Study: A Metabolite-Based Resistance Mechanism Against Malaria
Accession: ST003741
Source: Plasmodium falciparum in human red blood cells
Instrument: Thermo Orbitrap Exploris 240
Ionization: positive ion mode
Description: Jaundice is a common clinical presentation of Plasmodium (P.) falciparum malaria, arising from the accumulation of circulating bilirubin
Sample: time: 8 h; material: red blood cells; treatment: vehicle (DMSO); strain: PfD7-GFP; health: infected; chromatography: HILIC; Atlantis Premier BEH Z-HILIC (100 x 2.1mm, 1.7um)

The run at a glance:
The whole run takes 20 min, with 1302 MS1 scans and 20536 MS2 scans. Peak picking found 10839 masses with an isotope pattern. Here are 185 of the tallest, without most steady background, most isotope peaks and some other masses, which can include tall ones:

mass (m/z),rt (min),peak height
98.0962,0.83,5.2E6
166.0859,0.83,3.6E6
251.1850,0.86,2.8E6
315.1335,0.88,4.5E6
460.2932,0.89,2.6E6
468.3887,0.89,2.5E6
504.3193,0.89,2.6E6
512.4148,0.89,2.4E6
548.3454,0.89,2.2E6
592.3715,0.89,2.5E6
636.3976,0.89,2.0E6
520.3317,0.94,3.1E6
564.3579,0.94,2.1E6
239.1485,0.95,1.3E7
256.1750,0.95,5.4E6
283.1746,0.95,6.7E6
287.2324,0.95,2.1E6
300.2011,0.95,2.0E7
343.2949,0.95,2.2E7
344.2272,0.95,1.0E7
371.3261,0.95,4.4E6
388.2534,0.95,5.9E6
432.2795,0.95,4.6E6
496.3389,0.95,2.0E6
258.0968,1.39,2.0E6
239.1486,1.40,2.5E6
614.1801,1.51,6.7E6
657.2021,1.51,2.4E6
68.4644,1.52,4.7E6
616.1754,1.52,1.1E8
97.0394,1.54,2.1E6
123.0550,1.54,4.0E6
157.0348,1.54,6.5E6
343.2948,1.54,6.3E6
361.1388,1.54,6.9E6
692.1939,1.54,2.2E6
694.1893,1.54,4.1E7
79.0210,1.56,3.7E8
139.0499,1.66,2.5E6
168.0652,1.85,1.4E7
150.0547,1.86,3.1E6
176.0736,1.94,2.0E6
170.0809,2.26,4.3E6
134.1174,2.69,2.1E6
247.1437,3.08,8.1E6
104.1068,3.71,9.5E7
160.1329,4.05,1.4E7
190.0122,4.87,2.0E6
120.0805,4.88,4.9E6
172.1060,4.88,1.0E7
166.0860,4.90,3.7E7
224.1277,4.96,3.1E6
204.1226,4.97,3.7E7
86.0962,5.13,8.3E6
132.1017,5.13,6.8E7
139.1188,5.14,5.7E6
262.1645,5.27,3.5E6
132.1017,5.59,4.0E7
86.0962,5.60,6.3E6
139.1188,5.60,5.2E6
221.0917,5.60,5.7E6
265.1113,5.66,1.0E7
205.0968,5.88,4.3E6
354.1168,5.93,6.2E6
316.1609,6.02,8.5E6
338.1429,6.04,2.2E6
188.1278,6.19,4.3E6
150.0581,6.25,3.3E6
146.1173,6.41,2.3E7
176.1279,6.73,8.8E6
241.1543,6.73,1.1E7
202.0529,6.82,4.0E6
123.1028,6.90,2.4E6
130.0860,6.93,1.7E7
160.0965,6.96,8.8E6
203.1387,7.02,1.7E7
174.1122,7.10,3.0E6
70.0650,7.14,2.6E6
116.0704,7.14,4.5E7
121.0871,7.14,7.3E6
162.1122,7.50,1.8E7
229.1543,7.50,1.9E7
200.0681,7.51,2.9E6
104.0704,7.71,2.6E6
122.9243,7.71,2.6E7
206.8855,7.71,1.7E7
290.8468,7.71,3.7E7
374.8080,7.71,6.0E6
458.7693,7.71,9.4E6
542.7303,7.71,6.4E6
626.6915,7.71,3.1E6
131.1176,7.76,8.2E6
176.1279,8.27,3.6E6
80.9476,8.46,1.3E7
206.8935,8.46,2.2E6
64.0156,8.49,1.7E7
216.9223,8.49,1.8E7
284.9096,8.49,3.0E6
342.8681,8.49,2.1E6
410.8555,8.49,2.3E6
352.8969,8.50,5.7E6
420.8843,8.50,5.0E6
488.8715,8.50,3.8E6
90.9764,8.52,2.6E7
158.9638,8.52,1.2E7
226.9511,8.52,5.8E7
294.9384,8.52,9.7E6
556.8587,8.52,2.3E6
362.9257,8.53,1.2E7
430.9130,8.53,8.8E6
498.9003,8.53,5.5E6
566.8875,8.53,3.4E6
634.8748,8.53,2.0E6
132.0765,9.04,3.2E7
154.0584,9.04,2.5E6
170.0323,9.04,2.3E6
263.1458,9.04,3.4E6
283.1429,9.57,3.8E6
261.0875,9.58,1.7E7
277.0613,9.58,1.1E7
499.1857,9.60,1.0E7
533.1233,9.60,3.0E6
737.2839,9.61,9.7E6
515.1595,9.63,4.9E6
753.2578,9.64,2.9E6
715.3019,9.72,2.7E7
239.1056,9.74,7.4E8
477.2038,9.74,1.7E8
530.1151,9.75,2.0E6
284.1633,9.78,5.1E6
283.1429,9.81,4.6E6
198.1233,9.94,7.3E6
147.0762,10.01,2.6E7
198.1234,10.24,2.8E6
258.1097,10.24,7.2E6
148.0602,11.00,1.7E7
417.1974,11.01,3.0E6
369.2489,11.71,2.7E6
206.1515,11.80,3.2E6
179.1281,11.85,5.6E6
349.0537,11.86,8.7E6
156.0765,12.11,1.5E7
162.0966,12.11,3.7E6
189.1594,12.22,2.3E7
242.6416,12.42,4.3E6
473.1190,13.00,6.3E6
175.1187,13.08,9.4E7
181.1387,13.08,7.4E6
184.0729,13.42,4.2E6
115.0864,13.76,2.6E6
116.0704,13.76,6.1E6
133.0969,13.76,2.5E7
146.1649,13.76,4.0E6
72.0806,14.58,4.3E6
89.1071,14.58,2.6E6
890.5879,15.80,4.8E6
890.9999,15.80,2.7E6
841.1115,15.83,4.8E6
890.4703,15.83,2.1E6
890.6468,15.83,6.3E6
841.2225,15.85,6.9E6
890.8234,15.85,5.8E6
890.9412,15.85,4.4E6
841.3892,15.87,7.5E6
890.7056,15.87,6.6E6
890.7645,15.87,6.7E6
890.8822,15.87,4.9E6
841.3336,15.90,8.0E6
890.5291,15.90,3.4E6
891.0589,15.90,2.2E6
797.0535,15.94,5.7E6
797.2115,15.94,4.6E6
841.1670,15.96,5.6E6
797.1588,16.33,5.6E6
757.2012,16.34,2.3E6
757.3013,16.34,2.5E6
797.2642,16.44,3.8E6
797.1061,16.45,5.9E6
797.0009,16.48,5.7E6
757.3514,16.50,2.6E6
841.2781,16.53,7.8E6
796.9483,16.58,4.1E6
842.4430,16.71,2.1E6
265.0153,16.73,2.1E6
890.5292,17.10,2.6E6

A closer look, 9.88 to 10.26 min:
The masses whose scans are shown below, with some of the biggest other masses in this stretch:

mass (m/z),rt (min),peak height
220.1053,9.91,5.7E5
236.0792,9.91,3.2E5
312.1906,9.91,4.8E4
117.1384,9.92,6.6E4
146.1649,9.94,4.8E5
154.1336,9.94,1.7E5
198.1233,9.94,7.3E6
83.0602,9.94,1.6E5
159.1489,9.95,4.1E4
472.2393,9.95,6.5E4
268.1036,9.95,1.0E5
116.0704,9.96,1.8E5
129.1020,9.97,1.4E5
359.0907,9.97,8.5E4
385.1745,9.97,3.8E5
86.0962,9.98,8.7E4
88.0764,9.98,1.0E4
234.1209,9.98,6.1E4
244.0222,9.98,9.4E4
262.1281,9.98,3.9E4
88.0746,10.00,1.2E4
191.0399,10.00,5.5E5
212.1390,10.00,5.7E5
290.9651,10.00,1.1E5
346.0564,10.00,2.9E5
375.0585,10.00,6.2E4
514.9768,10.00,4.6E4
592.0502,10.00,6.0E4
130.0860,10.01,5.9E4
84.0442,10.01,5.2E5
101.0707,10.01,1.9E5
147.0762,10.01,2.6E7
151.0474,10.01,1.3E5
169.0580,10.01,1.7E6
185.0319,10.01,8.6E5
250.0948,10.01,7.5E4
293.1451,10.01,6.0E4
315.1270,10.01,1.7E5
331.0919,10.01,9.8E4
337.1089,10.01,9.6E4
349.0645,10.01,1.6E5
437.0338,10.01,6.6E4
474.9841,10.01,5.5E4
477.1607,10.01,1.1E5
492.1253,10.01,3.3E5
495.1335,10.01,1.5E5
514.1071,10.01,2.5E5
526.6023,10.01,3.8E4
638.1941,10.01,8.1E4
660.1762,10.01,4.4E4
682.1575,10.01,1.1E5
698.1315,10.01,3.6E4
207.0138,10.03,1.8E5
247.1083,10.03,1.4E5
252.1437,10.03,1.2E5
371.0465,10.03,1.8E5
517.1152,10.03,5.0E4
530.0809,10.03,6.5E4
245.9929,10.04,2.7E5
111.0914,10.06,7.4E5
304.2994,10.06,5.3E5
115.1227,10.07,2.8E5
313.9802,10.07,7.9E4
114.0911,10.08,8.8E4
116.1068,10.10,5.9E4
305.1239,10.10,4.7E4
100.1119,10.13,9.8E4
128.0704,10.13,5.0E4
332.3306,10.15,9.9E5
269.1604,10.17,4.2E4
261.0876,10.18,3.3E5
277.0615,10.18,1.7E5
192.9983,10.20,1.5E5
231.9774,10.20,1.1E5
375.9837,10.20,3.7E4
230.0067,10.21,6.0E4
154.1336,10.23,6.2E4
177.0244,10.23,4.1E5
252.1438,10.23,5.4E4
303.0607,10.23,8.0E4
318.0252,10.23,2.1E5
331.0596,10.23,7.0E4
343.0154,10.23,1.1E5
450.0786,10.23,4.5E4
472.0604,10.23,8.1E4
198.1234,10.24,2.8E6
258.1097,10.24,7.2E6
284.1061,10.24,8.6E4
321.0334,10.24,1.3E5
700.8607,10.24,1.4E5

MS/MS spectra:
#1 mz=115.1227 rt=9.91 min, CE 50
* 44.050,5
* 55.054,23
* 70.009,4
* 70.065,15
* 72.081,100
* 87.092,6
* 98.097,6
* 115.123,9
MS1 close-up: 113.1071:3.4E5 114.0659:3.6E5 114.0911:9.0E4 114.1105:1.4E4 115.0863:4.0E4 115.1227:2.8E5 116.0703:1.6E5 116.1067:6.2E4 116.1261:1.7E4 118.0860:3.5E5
Ion C6H15N2+, likely [M+H]+ of C6H14N2; structure open. Confidence 0.74.
Peaks:
  115.123 = C6H15N2+ precursor
  98.097 = C6H12N+
  87.092 = C4H11N2+
  72.081 = C4H10N+
  70.065 = C4H8N+
  55.054 = C4H7+
  44.050 = C2H6N+
Possible structures for C6H14N2 [M+H]+ (probability):
  2,4,5-trimethylimidazolidine, CC1NC(C)C(C)N1, p=0.05
  2-methyl-1,3-diazepane, CC1NCCCCN1, p=0.04
  N'-ethenylbutane-1,4-diamine, C=CNCCCCN, p=0.04
  2-(aziridin-1-yl)-2-methylpropan-1-amine, CC(C)(CN)N1CC1, p=0.03
  not listed, p=0.84

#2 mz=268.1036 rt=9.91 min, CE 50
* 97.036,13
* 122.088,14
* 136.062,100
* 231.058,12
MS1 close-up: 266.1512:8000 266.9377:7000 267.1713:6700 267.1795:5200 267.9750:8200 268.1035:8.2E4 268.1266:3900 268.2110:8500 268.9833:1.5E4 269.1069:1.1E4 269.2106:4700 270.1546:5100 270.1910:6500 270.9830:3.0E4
The ion is C10H14N5O4+. Confidence 0.97.
Peaks:
  136.062 = C5H6N5+
Possible structures for C10H13N5O4 [M+H]+ (probability):
  2-(hydroxymethyl)-5-(2-imino-1H-purin-9-yl)oxolane-3,4-diol, N=c1nc2c(c[nH]1)ncn2C1OC(CO)C(O)C1O, p=0.14
  Adenosine, Nc1ncnc2c1ncn2C1OC(CO)C(O)C1O, p=0.06
  2-(6-aminopurin-9-yl)oxane-3,4,5-triol, Nc1ncnc2c1ncn2C1OCC(O)C(O)C1O, p=0.04
  not listed, p=0.76

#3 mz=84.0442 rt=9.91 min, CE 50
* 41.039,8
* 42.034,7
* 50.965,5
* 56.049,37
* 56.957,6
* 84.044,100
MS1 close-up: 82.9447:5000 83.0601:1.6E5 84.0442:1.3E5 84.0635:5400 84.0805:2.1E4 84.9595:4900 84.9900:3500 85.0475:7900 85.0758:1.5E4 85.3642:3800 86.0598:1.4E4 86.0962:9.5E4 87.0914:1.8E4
The ion is C4H6NO+. Confidence 0.98.
Peaks:
  84.044 = C4H6NO+ precursor
  56.049 = C3H6N+
  42.034 = C2H4N+
  41.039 = C3H5+

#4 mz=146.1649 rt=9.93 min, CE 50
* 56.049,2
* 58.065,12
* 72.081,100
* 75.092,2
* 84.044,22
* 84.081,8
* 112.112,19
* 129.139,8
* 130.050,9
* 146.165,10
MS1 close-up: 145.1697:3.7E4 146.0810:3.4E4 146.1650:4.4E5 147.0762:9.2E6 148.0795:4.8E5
C7H19N3, seen as [M+H]+. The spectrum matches spermidine, NCCCCNCCCN (MSI level 2).
Peaks:
  146.165 = C7H20N3+ precursor
  129.139 = C7H17N2+
  75.092 = C3H11N2+
  72.081 = C4H10N+
  58.065 = C3H8N+

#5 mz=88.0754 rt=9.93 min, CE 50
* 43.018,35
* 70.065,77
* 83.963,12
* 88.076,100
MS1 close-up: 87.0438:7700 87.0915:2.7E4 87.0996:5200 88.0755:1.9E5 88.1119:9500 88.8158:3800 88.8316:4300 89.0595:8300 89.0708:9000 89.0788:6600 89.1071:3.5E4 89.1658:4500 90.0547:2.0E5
The ion is C4H10NO+. May be an in-source fragment. Confidence 1.00.
Peaks:
  88.076 = C4H10NO+ precursor
  70.065 = C4H8N+
  43.018 = C2H3O+

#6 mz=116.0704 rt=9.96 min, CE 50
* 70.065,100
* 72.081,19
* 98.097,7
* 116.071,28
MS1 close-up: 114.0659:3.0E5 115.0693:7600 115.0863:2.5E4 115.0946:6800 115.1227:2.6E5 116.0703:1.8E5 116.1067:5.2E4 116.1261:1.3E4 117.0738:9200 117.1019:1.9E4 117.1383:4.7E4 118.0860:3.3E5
C5H9NO2, seen as [M+H]+; assigned to Proline, O=C(O)C1CCCN1. Confidence 0.96.
Peaks:
  116.071 = C5H10NO2+ precursor
  72.081 = C4H10N+
  70.065 = C4H8N+ pyrrolinium (proline/pyrrolidine immonium)
Possible structures for C5H9NO2 [M+H]+ (probability):
  Proline, O=C(O)C1CCCN1, p=0.96
  not listed, p=0.04

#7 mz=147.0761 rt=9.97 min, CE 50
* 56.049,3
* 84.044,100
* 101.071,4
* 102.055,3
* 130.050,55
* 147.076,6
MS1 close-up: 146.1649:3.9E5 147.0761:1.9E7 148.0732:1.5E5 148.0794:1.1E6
Level 2: Glutamine | C5H10N2O3 | [M+H]+ | N=C(O)CCC(N)C(=O)O.
Peaks:
  147.076 = C5H11N2O3+ precursor
  130.050 = C5H8NO3+
  102.055 = C4H8NO2+
  101.071 = C4H9N2O+
  84.044 = C4H6NO+
  56.049 = C3H6N+

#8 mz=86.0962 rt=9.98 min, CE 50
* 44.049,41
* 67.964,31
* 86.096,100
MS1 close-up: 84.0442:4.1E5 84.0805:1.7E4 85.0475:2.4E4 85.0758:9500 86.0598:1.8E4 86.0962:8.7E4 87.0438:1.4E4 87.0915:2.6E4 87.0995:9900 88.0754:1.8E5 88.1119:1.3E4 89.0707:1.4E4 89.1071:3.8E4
The ion is C5H12N+. May be an in-source fragment. Confidence 1.00.
Peaks:
  86.096 = C5H12N+ precursor
  44.049 = C2H6N+

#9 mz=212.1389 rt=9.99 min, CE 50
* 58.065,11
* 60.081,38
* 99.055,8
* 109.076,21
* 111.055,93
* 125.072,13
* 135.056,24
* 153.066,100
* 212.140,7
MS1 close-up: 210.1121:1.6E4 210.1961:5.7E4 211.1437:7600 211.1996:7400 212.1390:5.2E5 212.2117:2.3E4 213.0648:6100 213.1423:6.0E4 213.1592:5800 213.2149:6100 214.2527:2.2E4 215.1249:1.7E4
The ion is C10H18N3O2+. Confidence 1.00.
Peaks:
  212.140 = C10H18N3O2+ precursor
  153.066 = C7H9N2O2+
  135.056 = C7H7N2O+
  125.072 = C6H9N2O+
  111.055 = C5H7N2O+
  109.076 = C6H9N2+
  99.055 = C4H7N2O+
  60.081 = C3H10N+
  58.065 = C3H8N+

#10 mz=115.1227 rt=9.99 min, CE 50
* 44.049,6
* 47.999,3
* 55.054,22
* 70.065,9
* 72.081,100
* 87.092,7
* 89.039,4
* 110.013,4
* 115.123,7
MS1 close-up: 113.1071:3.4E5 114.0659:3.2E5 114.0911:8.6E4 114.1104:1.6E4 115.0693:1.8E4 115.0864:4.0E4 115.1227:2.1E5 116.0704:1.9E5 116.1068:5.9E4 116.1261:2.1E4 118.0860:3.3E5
Ion C6H15N2+, likely [M+H]+ of C6H14N2; structure open. Confidence 0.74.
Peaks:
  115.123 = C6H15N2+ precursor
  87.092 = C4H11N2+
  72.081 = C4H10N+
  70.065 = C4H8N+
  55.054 = C4H7+
  44.049 = C2H6N+
Possible structures for C6H14N2 [M+H]+ (probability):
  2,4,5-trimethylimidazolidine, CC1NC(C)C(C)N1, p=0.05
  2-methyl-1,3-diazepane, CC1NCCCCN1, p=0.04
  N'-ethenylbutane-1,4-diamine, C=CNCCCCN, p=0.04
  2-(aziridin-1-yl)-2-methylpropan-1-amine, CC(C)(CN)N1CC1, p=0.03
  not listed, p=0.84

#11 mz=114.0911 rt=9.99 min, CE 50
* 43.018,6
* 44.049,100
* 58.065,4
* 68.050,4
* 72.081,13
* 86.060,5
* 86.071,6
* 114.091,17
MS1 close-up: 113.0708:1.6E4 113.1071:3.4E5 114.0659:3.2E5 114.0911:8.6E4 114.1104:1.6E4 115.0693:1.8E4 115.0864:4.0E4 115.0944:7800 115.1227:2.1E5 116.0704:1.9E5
The ion is C6H12NO+. Confidence 0.97.
Peaks:
  114.091 = C6H12NO+ precursor
  86.060 = C4H8NO+
  72.081 = C4H10N+
  44.049 = C2H6N+
  43.018 = C2H3O+

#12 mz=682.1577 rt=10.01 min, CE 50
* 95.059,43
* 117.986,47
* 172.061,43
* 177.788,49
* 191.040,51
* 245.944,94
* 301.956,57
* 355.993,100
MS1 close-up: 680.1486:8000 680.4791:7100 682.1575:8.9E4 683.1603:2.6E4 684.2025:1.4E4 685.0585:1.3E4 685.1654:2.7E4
Best formula C28H31BrF3N7O5 as [M+H]+; not identified further.

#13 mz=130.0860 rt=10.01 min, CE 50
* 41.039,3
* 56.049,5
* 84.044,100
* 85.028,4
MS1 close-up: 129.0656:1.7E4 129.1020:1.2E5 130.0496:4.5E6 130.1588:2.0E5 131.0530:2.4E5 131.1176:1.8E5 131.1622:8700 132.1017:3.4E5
Ion C6H12NO2+, likely [M+H]+ of C6H11NO2; structure open. Confidence 0.90.
Peaks:
  85.028 = C4H5O2+
  84.044 = C4H6NO+
  56.049 = C3H6N+
Possible structures for C6H11NO2 [M+H]+ (probability):
  Pipecolic acid, O=C(O)C1CCCCN1, p=0.36
  not listed, p=0.64

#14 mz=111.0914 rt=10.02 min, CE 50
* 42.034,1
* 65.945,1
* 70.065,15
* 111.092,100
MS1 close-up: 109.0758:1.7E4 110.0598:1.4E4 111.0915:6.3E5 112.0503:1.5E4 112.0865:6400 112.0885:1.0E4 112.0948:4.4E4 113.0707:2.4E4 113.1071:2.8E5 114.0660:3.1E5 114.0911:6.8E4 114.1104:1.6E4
The ion is C6H11N2+. Confidence 0.99.
Peaks:
  111.092 = C6H11N2+ precursor
  70.065 = C4H8N+
  42.034 = C2H4N+

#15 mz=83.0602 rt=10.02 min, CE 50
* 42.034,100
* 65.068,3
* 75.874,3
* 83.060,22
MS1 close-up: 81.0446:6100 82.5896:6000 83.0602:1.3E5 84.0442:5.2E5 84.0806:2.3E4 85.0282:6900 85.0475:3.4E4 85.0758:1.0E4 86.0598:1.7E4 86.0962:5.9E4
The ion is C4H7N2+. Confidence 1.00.
Peaks:
  83.060 = C4H7N2+ precursor
  42.034 = C2H4N+

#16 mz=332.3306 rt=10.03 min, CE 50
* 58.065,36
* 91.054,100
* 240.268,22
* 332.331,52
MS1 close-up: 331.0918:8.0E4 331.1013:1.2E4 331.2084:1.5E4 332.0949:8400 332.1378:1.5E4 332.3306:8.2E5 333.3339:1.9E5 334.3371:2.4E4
[M]+ of C23H42N: Benzyl-dimethyl-tetradecylammonium, CCCCCCCCCCCCCC[N+](C)(C)Cc1ccccc1, or an isomer much like it. Confidence 0.96.
Peaks:
  332.331 = C23H42N+ precursor
  240.268 = C16H34N+
  91.054 = C7H7+
  58.065 = C3H8N+

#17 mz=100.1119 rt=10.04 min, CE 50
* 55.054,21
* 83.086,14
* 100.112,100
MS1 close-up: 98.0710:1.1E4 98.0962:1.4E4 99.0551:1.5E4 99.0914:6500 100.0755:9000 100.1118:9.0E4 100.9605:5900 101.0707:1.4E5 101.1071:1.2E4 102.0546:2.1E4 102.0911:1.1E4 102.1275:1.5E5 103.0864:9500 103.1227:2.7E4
The ion is C6H14N+. Confidence 1.00.
Peaks:
  100.112 = C6H14N+ precursor
  83.086 = C6H11+
  55.054 = C4H7+

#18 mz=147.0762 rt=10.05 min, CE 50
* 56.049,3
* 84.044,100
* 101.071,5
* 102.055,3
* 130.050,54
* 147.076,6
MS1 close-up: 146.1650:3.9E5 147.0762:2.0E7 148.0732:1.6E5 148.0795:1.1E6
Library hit: Glutamine; C5H10N2O3; [M+H]+; N=C(O)CCC(N)C(=O)O.
Peaks:
  147.076 = C5H11N2O3+ precursor
  130.050 = C5H8NO3+
  102.055 = C4H8NO2+
  101.071 = C4H9N2O+
  84.044 = C4H6NO+
  56.049 = C3H6N+

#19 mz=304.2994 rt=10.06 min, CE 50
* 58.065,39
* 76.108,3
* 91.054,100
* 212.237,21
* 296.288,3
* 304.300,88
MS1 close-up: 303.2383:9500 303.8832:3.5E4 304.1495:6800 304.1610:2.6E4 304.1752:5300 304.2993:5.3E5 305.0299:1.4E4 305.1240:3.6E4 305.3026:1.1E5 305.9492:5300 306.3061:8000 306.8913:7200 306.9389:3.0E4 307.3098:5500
The ion is C21H38N+. Confidence 1.00.
Peaks:
  304.300 = C21H38N+ precursor
  212.237 = C14H30N+
  91.054 = C7H7+
  58.065 = C3H8N+

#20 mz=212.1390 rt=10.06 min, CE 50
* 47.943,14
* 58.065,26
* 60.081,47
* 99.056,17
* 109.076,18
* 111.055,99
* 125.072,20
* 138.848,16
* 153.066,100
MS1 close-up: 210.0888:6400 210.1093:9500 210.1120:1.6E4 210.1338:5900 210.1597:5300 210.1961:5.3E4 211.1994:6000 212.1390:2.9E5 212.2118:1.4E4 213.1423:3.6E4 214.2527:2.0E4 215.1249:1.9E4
The ion is C10H18N3O2+. Confidence 1.00.
Peaks:
  153.066 = C7H9N2O2+
  125.072 = C6H9N2O+
  111.055 = C5H7N2O+
  109.076 = C6H9N2+
  99.056 = C4H7N2O+
  60.081 = C3H10N+
  58.065 = C3H8N+

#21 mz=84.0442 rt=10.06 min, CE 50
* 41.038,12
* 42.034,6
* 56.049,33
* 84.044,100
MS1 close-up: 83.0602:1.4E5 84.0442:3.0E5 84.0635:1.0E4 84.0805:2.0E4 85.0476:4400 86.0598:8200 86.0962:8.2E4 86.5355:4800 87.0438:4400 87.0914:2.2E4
Elutes with scan 7, which has this ion among its fragments, so it may be a piece broken off in the ion source. From this scan alone: The ion is C4H6NO+. May be an in-source fragment. Confidence 1.00.
Peaks:
  84.044 = C4H6NO+ precursor
  56.049 = C3H6N+
  42.034 = C2H4N+
  41.038 = C3H5+

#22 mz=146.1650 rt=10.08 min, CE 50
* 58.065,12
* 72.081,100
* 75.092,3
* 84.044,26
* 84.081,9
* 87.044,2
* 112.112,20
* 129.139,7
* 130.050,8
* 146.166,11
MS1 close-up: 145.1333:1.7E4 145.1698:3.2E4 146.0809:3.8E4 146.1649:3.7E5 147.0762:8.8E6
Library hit: spermidine; C7H19N3; [M+H]+; NCCCCNCCCN.
Peaks:
  146.166 = C7H20N3+ precursor
  129.139 = C7H17N2+
  75.092 = C3H11N2+
  72.081 = C4H10N+
  58.065 = C3H8N+

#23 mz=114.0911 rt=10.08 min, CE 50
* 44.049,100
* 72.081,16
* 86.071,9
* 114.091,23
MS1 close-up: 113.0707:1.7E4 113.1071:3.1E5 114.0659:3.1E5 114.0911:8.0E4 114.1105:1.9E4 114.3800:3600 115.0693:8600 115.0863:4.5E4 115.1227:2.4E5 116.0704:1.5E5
The ion is C6H12NO+. Confidence 0.99.
Peaks:
  114.091 = C6H12NO+ precursor
  72.081 = C4H10N+
  44.049 = C2H6N+

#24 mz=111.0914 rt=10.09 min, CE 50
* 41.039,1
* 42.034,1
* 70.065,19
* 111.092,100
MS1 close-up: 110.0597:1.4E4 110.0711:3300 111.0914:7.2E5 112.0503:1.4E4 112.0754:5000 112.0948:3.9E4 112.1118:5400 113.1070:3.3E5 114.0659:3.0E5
The ion is C6H11N2+. Confidence 0.99.
Peaks:
  111.092 = C6H11N2+ precursor
  70.065 = C4H8N+
  42.034 = C2H4N+

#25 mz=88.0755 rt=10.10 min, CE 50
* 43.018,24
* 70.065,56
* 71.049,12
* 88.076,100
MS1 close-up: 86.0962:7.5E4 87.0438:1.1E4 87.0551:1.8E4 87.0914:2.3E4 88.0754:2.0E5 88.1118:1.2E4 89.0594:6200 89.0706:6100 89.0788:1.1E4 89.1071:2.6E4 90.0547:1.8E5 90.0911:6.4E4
The ion is C4H10NO+. May be an in-source fragment. Confidence 1.00.
Peaks:
  88.076 = C4H10NO+ precursor
  71.049 = C4H7O+
  70.065 = C4H8N+
  43.018 = C2H3O+

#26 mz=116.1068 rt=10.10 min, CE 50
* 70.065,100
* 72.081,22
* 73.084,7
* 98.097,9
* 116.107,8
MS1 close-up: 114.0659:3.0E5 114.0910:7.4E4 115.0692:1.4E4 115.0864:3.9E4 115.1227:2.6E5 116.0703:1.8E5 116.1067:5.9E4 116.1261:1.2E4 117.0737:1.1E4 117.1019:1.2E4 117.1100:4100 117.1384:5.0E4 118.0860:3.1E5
The ion is C6H14NO+. Confidence 1.00.
Peaks:
  116.107 = C6H14NO+ precursor
  98.097 = C6H12N+
  72.081 = C4H10N+
  70.065 = C4H8N+

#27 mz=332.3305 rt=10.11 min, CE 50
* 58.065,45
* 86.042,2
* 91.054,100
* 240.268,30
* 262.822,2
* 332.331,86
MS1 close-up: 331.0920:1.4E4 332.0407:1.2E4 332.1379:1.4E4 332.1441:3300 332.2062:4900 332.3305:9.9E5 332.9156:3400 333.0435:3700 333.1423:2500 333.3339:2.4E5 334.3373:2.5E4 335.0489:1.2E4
The ion is C23H42N+. Confidence 1.00.
Peaks:
  332.331 = C23H42N+ precursor
  240.268 = C16H34N+
  91.054 = C7H7+
  58.065 = C3H8N+

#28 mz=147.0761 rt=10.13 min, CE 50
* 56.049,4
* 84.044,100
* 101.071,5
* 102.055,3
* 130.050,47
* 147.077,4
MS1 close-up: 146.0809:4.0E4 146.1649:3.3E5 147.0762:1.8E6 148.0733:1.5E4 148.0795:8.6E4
Glutamine, C5H10N2O3, [M+H]+, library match (level 2). SMILES N=C(O)CCC(N)C(=O)O.
Peaks:
  147.077 = C5H11N2O3+ precursor
  130.050 = C5H8NO3+
  102.055 = C4H8NO2+
  101.071 = C4H9N2O+
  84.044 = C4H6NO+
  56.049 = C3H6N+

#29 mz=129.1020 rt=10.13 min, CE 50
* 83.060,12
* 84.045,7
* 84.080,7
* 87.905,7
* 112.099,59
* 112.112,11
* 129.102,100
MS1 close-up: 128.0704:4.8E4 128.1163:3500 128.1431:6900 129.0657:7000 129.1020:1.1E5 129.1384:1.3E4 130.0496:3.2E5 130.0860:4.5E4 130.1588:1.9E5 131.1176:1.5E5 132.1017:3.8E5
The ion is C6H13N2O+. Confidence 1.00.
Peaks:
  129.102 = C6H13N2O+ precursor
  84.080 = C5H10N+
  84.045 = C4H6NO+
  83.060 = C4H7N2+
Possible structures for C6H12N2O [M+H]+ (probability):
  1-oxido-4-aza-1-azoniabicyclo[2.2.2]octane, [O-][N+]12CCN(CC1)CC2, p=0.22
  6-hydroxy-1,6-diazabicyclo[3.2.1]octane, ON1CN2CCCC1C2, p=0.04
  not listed, p=0.74

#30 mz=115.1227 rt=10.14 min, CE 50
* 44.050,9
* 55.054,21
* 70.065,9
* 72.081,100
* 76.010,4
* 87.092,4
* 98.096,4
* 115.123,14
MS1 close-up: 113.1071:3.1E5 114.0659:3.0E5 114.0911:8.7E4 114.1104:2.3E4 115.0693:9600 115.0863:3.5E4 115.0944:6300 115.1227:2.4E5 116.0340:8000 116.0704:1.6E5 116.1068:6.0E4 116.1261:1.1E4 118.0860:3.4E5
Ion C6H15N2+, likely [M+H]+ of C6H14N2; structure open. Confidence 0.74.
Peaks:
  115.123 = C6H15N2+ precursor
  87.092 = C4H11N2+
  72.081 = C4H10N+
  70.065 = C4H8N+
  55.054 = C4H7+
  44.050 = C2H6N+
Possible structures for C6H14N2 [M+H]+ (probability):
  2,4,5-trimethylimidazolidine, CC1NC(C)C(C)N1, p=0.05
  2-methyl-1,3-diazepane, CC1NCCCCN1, p=0.04
  N'-ethenylbutane-1,4-diamine, C=CNCCCCN, p=0.04
  2-(aziridin-1-yl)-2-methylpropan-1-amine, CC(C)(CN)N1CC1, p=0.03
  not listed, p=0.84

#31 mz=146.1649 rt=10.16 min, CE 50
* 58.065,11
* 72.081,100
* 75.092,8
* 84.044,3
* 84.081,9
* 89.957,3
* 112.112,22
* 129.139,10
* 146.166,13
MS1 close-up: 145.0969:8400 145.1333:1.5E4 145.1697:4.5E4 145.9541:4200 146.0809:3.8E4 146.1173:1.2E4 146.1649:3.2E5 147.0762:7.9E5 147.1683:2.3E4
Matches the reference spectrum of spermidine. Formula C7H19N3, ion [M+H]+, structure NCCCCNCCCN.
Peaks:
  146.166 = C7H20N3+ precursor
  129.139 = C7H17N2+
  75.092 = C3H11N2+
  72.081 = C4H10N+
  58.065 = C3H8N+

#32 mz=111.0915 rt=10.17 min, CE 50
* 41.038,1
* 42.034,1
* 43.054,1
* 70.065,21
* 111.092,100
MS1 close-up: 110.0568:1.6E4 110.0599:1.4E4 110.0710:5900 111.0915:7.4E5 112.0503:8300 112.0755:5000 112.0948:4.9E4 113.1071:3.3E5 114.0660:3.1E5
The ion is C6H11N2+. Confidence 0.99.
Peaks:
  111.092 = C6H11N2+ precursor
  70.065 = C4H8N+
  43.054 = C3H7+
  42.034 = C2H4N+
  41.038 = C3H5+

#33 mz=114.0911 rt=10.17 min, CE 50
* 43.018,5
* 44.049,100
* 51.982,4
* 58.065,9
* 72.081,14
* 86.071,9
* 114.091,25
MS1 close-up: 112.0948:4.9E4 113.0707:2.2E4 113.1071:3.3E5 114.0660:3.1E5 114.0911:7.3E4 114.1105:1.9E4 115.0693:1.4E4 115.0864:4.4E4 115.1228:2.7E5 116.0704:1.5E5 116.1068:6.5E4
The ion is C6H12NO+. Confidence 0.97.
Peaks:
  114.091 = C6H12NO+ precursor
  72.081 = C4H10N+
  58.065 = C3H8N+
  44.049 = C2H6N+
  43.018 = C2H3O+

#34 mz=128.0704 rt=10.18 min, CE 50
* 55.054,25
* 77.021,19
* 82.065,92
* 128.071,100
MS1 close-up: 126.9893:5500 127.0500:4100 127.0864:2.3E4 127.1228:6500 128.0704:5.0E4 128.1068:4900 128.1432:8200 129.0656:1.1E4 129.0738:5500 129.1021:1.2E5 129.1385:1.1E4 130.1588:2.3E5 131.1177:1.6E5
The ion is C6H10NO2+. Confidence 0.99.
Peaks:
  128.071 = C6H10NO2+ precursor
  82.065 = C5H8N+
  55.054 = C4H7+
Possible structures for C6H9NO2 [M+H]+ (probability):
  4-Methylene-proline, C=C1CNC(C(=O)O)C1, p=0.19
  2,3,4,5-tetrahydropyridine-2-carboxylic acid, O=C(O)C1CCCC=N1, p=0.11
  [(2R)-4-methylidenepyrrolidin-2-yl] formate, C=C1CNC(OC=O)C1, p=0.04
  Baikiain, O=C(O)C1CC=CCN1, p=0.03
  not listed, p=0.63

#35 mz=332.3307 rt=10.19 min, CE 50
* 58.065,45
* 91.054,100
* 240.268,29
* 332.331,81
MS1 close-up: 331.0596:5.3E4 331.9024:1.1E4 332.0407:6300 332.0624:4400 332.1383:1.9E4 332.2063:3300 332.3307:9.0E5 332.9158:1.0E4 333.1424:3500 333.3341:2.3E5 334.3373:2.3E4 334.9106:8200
The ion is C23H42N+. Confidence 1.00.
Peaks:
  332.331 = C23H42N+ precursor
  240.268 = C16H34N+
  91.054 = C7H7+
  58.065 = C3H8N+

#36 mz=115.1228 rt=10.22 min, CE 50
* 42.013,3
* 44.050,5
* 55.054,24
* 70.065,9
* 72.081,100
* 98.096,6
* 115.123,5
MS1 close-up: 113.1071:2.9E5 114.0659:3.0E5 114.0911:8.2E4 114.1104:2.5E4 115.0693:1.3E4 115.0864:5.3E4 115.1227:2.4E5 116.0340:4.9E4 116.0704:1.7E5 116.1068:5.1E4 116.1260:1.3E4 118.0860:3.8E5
Ion C6H15N2+, likely [M+H]+ of C6H14N2; structure open. Confidence 0.74.
Peaks:
  115.123 = C6H15N2+ precursor
  98.096 = C6H12N+
  72.081 = C4H10N+
  70.065 = C4H8N+
  55.054 = C4H7+
  44.050 = C2H6N+
Possible structures for C6H14N2 [M+H]+ (probability):
  2,4,5-trimethylimidazolidine, CC1NC(C)C(C)N1, p=0.05
  2-methyl-1,3-diazepane, CC1NCCCCN1, p=0.04
  N'-ethenylbutane-1,4-diamine, C=CNCCCCN, p=0.04
  2-(aziridin-1-yl)-2-methylpropan-1-amine, CC(C)(CN)N1CC1, p=0.03
  not listed, p=0.84

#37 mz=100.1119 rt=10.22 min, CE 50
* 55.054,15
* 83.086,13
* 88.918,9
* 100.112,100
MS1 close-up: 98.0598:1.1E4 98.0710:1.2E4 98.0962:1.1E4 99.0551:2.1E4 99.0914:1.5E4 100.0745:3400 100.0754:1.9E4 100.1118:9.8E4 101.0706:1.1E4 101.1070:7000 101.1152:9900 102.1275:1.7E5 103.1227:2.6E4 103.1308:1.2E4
The ion is C6H14N+. Confidence 1.00.
Peaks:
  100.112 = C6H14N+ precursor
  83.086 = C6H11+
  55.054 = C4H7+

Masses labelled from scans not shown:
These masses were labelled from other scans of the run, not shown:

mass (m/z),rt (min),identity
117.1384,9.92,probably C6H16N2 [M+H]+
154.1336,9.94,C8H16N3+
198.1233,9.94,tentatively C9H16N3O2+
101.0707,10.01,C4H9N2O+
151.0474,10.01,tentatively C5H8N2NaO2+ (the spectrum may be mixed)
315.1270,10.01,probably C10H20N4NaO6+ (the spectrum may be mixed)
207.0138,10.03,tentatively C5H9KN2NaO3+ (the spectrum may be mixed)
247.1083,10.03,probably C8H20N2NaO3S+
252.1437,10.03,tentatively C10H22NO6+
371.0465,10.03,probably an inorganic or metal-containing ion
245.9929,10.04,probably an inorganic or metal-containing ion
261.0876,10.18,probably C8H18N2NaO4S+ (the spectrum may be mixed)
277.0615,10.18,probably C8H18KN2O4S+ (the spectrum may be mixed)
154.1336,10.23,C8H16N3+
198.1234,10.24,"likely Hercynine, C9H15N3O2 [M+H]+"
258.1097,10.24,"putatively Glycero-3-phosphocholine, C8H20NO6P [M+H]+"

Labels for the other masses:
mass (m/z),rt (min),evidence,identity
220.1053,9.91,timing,probably [M+Na]+ of the molecule that gives 198.1233 (tentatively C9H15N3O2)
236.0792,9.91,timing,probably [M+K]+ of the molecule that gives 198.1233 (tentatively C9H15N3O2)
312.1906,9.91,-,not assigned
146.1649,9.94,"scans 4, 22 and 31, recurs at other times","putatively spermidine, C7H19N3 [M+H]+ (perhaps background, or a peak's tail)"
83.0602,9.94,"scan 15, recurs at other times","C4H7N2+ (perhaps background, or a peak's tail)"
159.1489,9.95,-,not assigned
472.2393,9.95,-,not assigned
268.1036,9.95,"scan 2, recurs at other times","C10H14N5O4+ (perhaps background, or a peak's tail)"
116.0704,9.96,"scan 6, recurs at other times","Proline, C5H9NO2 [M+H]+ (perhaps background, or a peak's tail)"
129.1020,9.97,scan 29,C6H13N2O+
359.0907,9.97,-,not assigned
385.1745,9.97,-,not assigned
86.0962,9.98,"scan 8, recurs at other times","C5H12N+ (perhaps background, or a peak's tail)"
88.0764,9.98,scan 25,C4H10NO+
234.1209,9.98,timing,probably [M+Na]+ of the molecule that gives 212.1390 (C10H17N3O2)
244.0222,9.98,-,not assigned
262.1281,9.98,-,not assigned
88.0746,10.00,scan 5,C4H10NO+
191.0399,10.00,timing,probably [M+2Na-H]+ of the molecule that gives 147.0762 (putatively Glutamine)
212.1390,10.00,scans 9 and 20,"C10H18N3O2+, which with 234.1209 and 250.0948 fits [M+H]+ of C10H17N3O2"
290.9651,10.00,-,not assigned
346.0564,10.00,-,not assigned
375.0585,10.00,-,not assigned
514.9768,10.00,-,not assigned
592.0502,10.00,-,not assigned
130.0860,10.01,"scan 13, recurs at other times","probably C6H11NO2 [M+H]+ (perhaps background, or a peak's tail)"
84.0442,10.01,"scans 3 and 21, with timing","C4H6NO+, probably an in-source fragment of the molecule that gives 147.0762 (putatively Glutamine)"
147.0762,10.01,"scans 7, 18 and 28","putatively Glutamine, C5H10N2O3 [M+H]+"
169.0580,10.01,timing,probably [M+Na]+ of the molecule that gives 147.0762 (putatively Glutamine)
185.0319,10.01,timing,probably [M+K]+ of the molecule that gives 147.0762 (putatively Glutamine)
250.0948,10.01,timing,probably [M+K]+ of the molecule that gives 212.1390 (C10H17N3O2)
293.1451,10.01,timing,probably [2M+H]+ of the molecule that gives 147.0762 (putatively Glutamine)
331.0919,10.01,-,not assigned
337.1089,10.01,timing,probably [M+2Na-H]+ of the molecule that gives 315.1270 (C10H20N4O6)
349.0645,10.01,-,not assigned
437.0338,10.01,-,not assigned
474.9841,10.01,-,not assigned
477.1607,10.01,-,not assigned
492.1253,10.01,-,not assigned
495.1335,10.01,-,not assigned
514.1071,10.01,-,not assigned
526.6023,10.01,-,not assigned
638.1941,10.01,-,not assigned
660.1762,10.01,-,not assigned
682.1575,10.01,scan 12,probably C28H31BrF3N7O5 [M+H]+
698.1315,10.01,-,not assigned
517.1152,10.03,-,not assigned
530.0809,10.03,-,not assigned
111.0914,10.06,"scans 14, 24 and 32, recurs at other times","C6H11N2+ (perhaps background, or a peak's tail)"
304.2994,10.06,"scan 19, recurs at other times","C21H38N+ (perhaps background, or a peak's tail)"
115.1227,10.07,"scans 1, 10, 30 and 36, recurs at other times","probably C6H14N2 [M+H]+ (perhaps background, or a peak's tail)"
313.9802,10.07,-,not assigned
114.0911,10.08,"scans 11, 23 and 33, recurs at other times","C6H12NO+ (perhaps background, or a peak's tail)"
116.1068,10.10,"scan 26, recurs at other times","C6H14NO+ (perhaps background, or a peak's tail)"
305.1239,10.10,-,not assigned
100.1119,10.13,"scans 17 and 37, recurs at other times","C6H14N+ (perhaps background, or a peak's tail)"
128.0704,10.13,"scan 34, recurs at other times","C6H10NO2+ (perhaps background, or a peak's tail)"
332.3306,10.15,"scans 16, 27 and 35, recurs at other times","Benzyl-dimethyl-tetradecylammonium or an isomer, C23H42N [M]+, usually a lab contaminant (perhaps background, or a peak's tail)"
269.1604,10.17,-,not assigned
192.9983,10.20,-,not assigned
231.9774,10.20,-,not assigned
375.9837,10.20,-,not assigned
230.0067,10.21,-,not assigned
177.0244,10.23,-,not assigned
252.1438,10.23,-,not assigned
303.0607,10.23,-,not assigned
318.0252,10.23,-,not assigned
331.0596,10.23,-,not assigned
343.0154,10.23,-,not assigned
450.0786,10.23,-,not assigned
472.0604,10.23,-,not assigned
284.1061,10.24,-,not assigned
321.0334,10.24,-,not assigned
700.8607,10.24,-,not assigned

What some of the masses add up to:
- At 9.94 min, 3 masses probably come from one molecule, C9H15N3O2: 198.1233 [M+H]+, 220.1053 [M+Na]+ and 236.0792 [M+K]+.
- At 10.00 min, 3 masses probably come from one molecule, C10H17N3O2: 212.1390 [M+H]+, 234.1209 [M+Na]+ and 250.0948 [M+K]+.
- At 10.01 min, 6 masses probably come from one molecule, putatively Glutamine (C5H10N2O3): 147.0762 [M+H]+, 169.0580 [M+Na]+, 185.0319 [M+K]+, 191.0399 [M+2Na-H]+, 293.1451 [2M+H]+ and 84.0442 fragment.
- At 10.01 min, 2 masses probably come from one molecule, C10H20N4O6: 315.1270 [M+Na]+ and 337.1089 [M+2Na-H]+.